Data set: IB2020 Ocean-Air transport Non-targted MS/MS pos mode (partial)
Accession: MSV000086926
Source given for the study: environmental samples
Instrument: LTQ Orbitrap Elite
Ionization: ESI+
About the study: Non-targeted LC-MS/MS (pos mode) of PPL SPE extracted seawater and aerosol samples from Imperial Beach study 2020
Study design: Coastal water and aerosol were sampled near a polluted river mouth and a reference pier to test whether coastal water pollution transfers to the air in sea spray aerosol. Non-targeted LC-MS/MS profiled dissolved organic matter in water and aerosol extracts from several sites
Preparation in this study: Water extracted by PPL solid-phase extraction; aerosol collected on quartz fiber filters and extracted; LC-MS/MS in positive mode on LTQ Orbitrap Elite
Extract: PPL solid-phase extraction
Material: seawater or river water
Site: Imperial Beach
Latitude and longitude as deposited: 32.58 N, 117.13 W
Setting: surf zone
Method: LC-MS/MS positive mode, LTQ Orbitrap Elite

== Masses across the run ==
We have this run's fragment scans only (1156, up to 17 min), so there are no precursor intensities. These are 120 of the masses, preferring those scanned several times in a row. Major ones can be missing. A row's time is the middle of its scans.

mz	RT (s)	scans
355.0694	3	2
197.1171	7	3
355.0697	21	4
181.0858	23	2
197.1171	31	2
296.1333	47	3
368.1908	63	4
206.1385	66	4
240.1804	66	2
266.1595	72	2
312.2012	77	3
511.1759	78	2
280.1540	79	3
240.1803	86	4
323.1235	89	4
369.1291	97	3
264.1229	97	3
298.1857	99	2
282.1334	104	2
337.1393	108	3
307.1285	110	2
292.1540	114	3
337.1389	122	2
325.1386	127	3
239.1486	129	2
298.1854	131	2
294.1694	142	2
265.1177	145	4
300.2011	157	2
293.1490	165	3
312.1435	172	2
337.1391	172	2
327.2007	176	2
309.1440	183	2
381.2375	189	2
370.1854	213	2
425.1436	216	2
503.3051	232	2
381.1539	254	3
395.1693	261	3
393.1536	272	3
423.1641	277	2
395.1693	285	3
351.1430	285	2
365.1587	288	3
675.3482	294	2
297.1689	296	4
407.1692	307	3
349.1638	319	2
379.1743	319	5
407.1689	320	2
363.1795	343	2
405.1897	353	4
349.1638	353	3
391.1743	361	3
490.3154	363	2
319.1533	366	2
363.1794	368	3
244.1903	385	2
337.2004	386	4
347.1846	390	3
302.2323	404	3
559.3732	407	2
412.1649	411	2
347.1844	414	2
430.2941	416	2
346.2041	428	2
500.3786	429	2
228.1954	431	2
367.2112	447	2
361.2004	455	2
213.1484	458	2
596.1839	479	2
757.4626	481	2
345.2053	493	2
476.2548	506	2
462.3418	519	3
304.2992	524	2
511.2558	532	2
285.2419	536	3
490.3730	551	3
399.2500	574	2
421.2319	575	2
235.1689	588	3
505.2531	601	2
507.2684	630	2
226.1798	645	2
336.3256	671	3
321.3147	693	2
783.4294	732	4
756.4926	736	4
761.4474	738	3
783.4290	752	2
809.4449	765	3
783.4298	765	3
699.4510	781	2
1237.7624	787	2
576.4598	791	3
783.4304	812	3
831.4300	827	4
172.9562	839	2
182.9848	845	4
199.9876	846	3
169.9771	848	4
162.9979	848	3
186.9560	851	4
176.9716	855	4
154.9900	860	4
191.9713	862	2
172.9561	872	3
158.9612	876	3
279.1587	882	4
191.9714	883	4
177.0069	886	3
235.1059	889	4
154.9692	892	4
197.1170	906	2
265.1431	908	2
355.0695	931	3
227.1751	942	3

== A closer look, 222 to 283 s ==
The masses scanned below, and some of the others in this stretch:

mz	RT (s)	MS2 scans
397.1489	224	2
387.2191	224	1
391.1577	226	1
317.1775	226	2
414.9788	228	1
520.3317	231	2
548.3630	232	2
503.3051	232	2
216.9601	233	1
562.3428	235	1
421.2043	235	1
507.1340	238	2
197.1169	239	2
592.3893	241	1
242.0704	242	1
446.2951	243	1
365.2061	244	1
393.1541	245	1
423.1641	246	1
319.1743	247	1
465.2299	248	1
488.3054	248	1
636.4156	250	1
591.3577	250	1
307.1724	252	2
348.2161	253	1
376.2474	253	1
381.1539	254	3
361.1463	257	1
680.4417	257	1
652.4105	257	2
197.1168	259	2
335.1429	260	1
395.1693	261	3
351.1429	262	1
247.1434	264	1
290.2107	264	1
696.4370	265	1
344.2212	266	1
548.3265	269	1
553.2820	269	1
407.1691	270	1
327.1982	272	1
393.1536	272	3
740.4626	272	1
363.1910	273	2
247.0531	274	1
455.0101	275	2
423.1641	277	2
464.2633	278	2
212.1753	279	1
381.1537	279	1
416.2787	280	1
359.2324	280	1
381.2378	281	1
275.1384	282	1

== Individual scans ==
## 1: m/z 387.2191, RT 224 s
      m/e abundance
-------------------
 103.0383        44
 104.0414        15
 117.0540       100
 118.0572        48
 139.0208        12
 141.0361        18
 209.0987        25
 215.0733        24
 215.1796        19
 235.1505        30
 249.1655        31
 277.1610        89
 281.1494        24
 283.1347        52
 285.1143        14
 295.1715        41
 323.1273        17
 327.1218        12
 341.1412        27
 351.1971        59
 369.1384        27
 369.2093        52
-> Losses from the precursor: 2 H2O to 351.1971. By mass alone: 117.0540 C5H9O3+, 103.0383 C4H7O3+.

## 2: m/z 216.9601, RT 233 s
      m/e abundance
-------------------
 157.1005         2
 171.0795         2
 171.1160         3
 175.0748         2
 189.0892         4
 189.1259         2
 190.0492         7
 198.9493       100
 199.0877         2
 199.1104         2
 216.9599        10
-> Best ion formula, uncertain: C6H6BrN2O2+. This spectrum alone may not be enough to confirm it.
Chance of each structure for C6H5BrN2O2 [M+H]+: 15% 2-amino-5-bromopyridine-3-carboxylic acid, Nc1ncc(Br)cc1C(=O)O; 85% other
Peaks: 198.9493 C6H4BrN2O+ (H2O lost); 216.9599 C6H6BrN2O2+ precursor

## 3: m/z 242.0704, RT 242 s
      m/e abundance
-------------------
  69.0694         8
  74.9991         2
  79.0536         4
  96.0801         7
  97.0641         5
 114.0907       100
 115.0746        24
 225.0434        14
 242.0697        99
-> Losses from the precursor: NH3 to 225.0434. By mass alone: 115.0746 C6H11O2+, 114.0907 C6H12NO+, 97.0641 C6H9O+, 96.0801 C6H10N+, 69.0694 C5H9+.

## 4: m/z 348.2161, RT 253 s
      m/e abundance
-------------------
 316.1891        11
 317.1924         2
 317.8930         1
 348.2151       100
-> Best ion formula, uncertain: C20H30NO4+.
Peaks: 316.1891 C19H26NO3+ (CH4O lost); 348.2151 C20H30NO4+ precursor

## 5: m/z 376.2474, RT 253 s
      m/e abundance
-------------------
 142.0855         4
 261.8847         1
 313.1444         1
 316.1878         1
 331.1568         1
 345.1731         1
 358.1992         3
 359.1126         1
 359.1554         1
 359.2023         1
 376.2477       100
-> Best ion formula, uncertain: C22H34NO4+. This scan alone may not settle the call.

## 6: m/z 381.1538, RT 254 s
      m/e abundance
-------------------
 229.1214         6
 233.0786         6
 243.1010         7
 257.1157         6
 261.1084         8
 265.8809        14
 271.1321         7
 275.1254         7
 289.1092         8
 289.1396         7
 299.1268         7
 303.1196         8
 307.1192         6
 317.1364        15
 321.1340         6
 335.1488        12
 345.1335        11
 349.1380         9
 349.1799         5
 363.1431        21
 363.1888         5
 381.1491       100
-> Losses from the precursor: CH2O2 + H2O to 317.1364.

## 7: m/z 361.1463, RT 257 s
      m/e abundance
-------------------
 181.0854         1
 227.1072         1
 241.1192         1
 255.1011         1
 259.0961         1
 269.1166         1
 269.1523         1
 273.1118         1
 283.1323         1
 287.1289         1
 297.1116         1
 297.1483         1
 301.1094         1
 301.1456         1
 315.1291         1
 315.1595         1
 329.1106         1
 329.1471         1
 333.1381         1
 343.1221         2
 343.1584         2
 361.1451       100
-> Likely metal adduct ion.

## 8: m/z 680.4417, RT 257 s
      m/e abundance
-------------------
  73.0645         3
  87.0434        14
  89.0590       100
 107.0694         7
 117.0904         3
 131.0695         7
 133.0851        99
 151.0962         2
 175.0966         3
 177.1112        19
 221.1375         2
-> Ion C30H66NO15+, likely [M+NH4]+ of C30H62O15; structure open. Likely class: Organooxygen compounds.
Chance of each structure for C30H62O15 [M+NH4]+: 43% CCOCCOCCOCCOCCOCCOCCOCCOCCOCCOCCOCCOCCOCCOCCO; 17% OCCOCCOCCOCCOCCOCCOCCCCOCCOCCOCCOCCOCCOCCOCCO; 40% other
Peaks: 87.0434 C4H7O2+; 89.0590 C4H9O2+; 107.0694 C4H11O3+; 131.0695 C6H11O3+; 133.0851 C6H13O3+; 177.1112 C8H17O4+

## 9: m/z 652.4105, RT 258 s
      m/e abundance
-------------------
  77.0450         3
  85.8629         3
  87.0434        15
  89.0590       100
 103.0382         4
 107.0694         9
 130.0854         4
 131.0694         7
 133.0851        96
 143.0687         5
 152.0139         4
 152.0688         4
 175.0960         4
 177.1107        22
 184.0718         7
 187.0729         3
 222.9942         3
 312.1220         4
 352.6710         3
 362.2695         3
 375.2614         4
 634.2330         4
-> [M+NH4]+ of C28H58O15, probably HO-PEG14-OH, OCCOCCOCCOCCOCCOCCOCCOCCOCCOCCOCCOCCOCCOCCO. Likely class: Organooxygen compounds.
Chance of each structure for C28H58O15 [M+NH4]+: 84% HO-PEG14-OH, OCCOCCOCCOCCOCCOCCOCCOCCOCCOCCOCCOCCOCCOCCO; 16% other
Peaks: 87.0434 C4H7O2+; 89.0590 C4H9O2+; 107.0694 C4H11O3+; 131.0694 C6H11O3+; 133.0851 C6H13O3+; 143.0687 C7H11O3+; 152.0688 C8H10NO2+; 177.1107 C8H17O4+

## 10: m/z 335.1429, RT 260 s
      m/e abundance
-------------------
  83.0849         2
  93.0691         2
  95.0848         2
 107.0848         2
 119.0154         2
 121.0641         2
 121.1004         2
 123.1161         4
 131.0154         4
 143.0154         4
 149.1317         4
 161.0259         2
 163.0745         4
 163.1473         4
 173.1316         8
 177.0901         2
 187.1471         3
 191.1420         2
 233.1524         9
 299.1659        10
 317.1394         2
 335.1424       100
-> Losses from the precursor: HCl to 299.1659. By mass alone: 173.1316 C13H17+, 163.1473 C12H19+, 149.1317 C11H17+, 123.1161 C9H15+, 121.1004 C9H13+, 121.0641 C8H9O+, 107.0848 C8H11+, 95.0848 C7H11+, 93.0691 C7H9+, 83.0849 C6H11+.

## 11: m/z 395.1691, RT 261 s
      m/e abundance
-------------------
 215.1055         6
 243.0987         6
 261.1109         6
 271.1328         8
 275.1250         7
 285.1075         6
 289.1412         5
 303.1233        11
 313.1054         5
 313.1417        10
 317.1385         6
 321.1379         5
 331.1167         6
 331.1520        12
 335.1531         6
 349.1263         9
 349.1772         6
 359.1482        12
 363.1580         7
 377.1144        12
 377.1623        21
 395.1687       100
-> Best ion formula, uncertain: C20H27O8+.

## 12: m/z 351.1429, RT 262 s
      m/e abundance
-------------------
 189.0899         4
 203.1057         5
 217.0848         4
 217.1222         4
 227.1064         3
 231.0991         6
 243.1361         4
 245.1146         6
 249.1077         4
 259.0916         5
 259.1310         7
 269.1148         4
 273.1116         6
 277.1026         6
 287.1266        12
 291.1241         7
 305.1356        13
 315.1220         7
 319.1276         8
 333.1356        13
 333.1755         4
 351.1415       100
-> Ion C18H23O7+, likely [M+H]+ of C18H22O7; structure open.

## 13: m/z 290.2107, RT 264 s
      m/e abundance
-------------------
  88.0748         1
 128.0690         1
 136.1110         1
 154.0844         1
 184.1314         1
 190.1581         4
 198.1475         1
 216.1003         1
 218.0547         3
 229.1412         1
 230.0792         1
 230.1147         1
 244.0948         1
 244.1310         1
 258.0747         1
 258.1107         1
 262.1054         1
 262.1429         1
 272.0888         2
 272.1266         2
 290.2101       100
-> The ion is C18H28NO2+. This scan alone may not settle the call.

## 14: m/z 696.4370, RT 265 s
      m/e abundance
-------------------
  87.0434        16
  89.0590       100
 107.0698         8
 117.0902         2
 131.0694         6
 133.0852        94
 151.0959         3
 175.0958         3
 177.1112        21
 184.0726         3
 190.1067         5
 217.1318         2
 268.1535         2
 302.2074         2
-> [M+NH4]+ of C30H62O16, probably HO-PEG15-OH, OCCOCCOCCOCCOCCOCCOCCOCCOCCOCCOCCOCCOCCOCCOCCO. Likely class: Organooxygen compounds.
Chance of each structure for C30H62O16 [M+NH4]+: 89% HO-PEG15-OH, OCCOCCOCCOCCOCCOCCOCCOCCOCCOCCOCCOCCOCCOCCOCCO; 11% other
Peaks: 87.0434 C4H7O2+; 89.0590 C4H9O2+; 107.0698 C4H11O3+; 131.0694 C6H11O3+; 133.0852 C6H13O3+; 177.1112 C8H17O4+; 190.1067 C8H16NO4+

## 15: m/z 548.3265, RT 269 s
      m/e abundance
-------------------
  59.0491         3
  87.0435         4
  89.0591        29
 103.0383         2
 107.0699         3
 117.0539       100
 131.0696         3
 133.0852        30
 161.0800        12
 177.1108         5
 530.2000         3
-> [M+NH4]+ of C23H46O13, probably COC(=O)COCCOCCOCCOCCOCCOCCOCCOCCOCCOCCO. Likely class: Carboxylic acids and derivatives.
Chance of each structure for C23H46O13 [M+NH4]+: 73% COC(=O)COCCOCCOCCOCCOCCOCCOCCOCCOCCOCCO; 4% O=C(O)CCOCCOCCOCCOCCOCCOCCOCCOCCOCCOCCO; 23% other
Peaks: 89.0591 C4H9O2+; 117.0539 C5H9O3+; 133.0852 C6H13O3+; 161.0800 C7H13O4+; 177.1108 C8H17O4+

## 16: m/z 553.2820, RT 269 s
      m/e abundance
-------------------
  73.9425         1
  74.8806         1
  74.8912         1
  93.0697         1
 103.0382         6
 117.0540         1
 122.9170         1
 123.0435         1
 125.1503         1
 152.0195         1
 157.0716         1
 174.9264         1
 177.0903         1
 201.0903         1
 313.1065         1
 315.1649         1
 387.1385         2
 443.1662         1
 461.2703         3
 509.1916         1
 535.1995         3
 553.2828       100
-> Comes out with scan 15, and together they fit one molecule, C23H46O13, as [M+NH4]+ there and [M+Na]+ here. The ion is then C23H46NaO13+.

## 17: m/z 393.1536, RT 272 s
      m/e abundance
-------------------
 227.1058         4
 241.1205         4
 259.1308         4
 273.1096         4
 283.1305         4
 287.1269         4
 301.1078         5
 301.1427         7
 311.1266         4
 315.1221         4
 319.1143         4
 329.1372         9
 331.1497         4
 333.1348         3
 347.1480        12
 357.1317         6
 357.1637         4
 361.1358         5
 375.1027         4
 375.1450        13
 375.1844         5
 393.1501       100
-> Ion C20H25O8+, likely [M+H]+ of C20H24O8; structure open.
Peaks: 227.1058 C15H15O2+; 241.1205 C16H17O2+; 259.1308 C16H19O3+; 283.1305 C18H19O3+; 287.1269 C17H19O4+; 301.1427 C18H21O4+ (C2H4O4 lost); 311.1266 C19H19O4+; 329.1372 C19H21O5+ (CH2O2 + H2O lost); 347.1480 C19H23O6+ (CH2O2 lost); 357.1317 C20H21O6+ (2 H2O lost); 393.1501 C20H25O8+ precursor

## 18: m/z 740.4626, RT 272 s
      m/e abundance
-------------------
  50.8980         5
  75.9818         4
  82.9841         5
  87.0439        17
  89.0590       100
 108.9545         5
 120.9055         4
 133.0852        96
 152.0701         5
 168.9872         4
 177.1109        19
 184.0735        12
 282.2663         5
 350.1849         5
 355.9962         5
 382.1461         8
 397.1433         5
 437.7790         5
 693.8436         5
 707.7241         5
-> [M+NH4]+ of C32H66O17, probably HO-PEG16-OH, OCCOCCOCCOCCOCCOCCOCCOCCOCCOCCOCCOCCOCCOCCOCCOCCO. Likely class: Organooxygen compounds.
Chance of each structure for C32H66O17 [M+NH4]+: 80% HO-PEG16-OH, OCCOCCOCCOCCOCCOCCOCCOCCOCCOCCOCCOCCOCCOCCOCCOCCO; 20% other
Peaks: 87.0439 C4H7O2+; 89.0590 C4H9O2+; 133.0852 C6H13O3+; 152.0701 C8H10NO2+; 177.1109 C8H17O4+

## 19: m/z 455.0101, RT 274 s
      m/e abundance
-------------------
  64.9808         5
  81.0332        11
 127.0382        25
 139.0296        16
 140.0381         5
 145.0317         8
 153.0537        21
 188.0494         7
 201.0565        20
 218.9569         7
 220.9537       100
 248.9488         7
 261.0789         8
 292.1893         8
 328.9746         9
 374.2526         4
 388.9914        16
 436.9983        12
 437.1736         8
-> Losses from the precursor: H2O to 436.9983. By mass alone: 153.0537 C8H9O3+, 127.0382 C6H7O3+, 81.0332 C5H5O+.

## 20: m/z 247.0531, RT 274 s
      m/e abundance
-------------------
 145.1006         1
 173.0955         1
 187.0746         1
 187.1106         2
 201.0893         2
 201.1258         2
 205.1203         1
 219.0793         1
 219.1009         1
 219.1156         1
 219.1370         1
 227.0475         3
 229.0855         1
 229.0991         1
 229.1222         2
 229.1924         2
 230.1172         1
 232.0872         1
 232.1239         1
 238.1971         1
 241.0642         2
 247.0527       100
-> Unassigned.

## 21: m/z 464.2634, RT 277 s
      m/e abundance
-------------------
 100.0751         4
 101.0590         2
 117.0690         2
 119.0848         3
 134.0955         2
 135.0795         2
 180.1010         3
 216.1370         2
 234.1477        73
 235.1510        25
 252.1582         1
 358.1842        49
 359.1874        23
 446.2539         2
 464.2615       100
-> Best ion formula, uncertain: C25H38NO7+.
Peaks: 100.0751 C5H10NO+; 180.1010 C10H14NO2+; 234.1477 C14H20NO2+; 358.1842 C17H28NO7+; 464.2615 C25H38NO7+ precursor

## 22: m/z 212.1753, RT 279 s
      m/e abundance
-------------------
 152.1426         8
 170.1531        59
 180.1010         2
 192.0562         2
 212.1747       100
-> Best ion formula, uncertain: C11H22N3O+.
Peaks: 152.1426 C10H18N+ (CH4N2O lost); 170.1531 C10H20NO+ (CH2N2 lost); 212.1747 C11H22N3O+ precursor

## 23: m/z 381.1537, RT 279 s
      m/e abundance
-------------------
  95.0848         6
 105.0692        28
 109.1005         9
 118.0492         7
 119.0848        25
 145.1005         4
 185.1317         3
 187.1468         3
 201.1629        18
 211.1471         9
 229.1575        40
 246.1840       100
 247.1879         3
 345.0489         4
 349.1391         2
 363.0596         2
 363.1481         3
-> Ion C19H25O8+, likely [M+H]+ of C19H24O8; structure open. This scan alone may not settle the call.
Peaks: 95.0848 C7H11+; 105.0692 C8H9+; 109.1005 C8H13+; 119.0848 C9H11+; 201.1629 C15H21+; 211.1471 C16H19+; 229.1575 C16H21O+

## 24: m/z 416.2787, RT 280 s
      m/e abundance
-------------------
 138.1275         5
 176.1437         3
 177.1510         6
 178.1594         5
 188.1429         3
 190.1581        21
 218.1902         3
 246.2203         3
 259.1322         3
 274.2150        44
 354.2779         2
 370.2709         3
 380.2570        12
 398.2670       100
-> Losses from the precursor: H2O to 398.2670, 2 H2O to 380.2570. Formula candidates: C25H38NO4+ 0.97. Top candidate: [M+H]+ of C25H37NO4. Under C25H38NO4+: fragments: 398.2670 C25H36NO3+, 380.2570 C25H34NO2+, 274.2150 C18H28NO+, 190.1581 C13H20N+, 138.1275 C9H16N+.

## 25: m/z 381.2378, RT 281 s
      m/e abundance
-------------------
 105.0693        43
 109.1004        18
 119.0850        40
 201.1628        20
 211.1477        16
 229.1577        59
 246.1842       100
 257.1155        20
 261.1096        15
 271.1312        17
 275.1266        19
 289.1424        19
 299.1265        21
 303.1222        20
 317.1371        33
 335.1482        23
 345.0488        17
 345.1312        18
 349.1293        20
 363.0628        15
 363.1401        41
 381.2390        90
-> By mass alone: 119.0850 C9H11+, 109.1004 C8H13+, 105.0693 C8H9+. Formula candidates: C20H33N2O5+ 0.27.

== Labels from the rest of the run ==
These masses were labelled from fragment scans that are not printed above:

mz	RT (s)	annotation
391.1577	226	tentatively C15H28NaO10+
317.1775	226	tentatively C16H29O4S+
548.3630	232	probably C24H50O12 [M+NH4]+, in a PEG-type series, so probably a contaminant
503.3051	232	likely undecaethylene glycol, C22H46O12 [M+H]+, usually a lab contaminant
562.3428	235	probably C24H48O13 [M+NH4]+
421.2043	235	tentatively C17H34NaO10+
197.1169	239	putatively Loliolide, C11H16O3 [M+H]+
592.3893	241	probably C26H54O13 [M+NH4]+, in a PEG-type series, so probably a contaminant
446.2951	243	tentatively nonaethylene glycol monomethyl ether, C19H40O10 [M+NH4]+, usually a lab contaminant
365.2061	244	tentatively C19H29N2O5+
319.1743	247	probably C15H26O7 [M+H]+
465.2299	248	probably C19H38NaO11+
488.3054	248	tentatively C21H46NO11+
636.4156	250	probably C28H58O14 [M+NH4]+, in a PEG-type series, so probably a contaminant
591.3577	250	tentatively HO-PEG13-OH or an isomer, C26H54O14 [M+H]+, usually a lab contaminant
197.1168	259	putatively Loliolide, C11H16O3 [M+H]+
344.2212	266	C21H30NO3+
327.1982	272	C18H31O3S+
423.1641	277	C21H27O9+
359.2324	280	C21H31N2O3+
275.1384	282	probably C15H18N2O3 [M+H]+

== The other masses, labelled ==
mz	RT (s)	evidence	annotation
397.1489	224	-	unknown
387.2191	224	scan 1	unknown
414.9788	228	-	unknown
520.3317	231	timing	probably [M+NH4]+ of the molecule that gives 503.3051 (likely undecaethylene glycol), usually a lab contaminant
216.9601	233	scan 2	tentatively C6H6BrN2O2+
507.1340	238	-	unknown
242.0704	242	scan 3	unknown
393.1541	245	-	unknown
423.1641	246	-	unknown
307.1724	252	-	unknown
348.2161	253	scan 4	tentatively C20H30NO4+
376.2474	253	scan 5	tentatively C22H34NO4+
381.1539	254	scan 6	unknown
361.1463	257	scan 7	probably a metal adduct ion
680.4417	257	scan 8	probably C30H62O15 [M+NH4]+, in a PEG-type series, so probably a contaminant
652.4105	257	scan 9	likely HO-PEG14-OH, C28H58O15 [M+NH4]+, usually a lab contaminant
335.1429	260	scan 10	unknown
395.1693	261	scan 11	tentatively C20H27O8+
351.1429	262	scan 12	probably C18H22O7 [M+H]+
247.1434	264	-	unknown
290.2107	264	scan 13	probably C18H28NO2+
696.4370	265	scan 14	likely HO-PEG15-OH, C30H62O16 [M+NH4]+, usually a lab contaminant
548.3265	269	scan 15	likely COC(=O)COCCOCCOCCOCCOCCOCCOCCOCCOCCOCCO, C23H46O13 [M+NH4]+, usually a lab contaminant
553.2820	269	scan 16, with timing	probably [M+Na]+ of the molecule that gives 548.3265 (likely COC(=O)COCCOCCOCCOCCOCCOCCOCCOCCOCCOCCO), usually a lab contaminant
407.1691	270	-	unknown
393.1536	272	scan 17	probably C20H24O8 [M+H]+
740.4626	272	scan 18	likely HO-PEG16-OH, C32H66O17 [M+NH4]+, usually a lab contaminant
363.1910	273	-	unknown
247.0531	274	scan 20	unknown
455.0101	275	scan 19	unknown
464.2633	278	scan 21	tentatively C25H38NO7+
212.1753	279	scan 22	tentatively C11H22N3O+
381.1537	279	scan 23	probably C19H24O8 [M+H]+
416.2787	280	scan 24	unknown
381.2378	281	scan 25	unknown

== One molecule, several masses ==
- At 232 s, 2 masses probably come from one molecule, likely undecaethylene glycol (C22H46O12), usually a lab contaminant: 503.3051 [M+H]+ and 520.3317 [M+NH4]+.
- At 269 s, 2 masses probably come from one molecule, likely COC(=O)COCCOCCOCCOCCOCCOCCOCCOCCOCCOCCO (C23H46O13), usually a lab contaminant: 548.3265 [M+NH4]+ and 553.2820 [M+Na]+.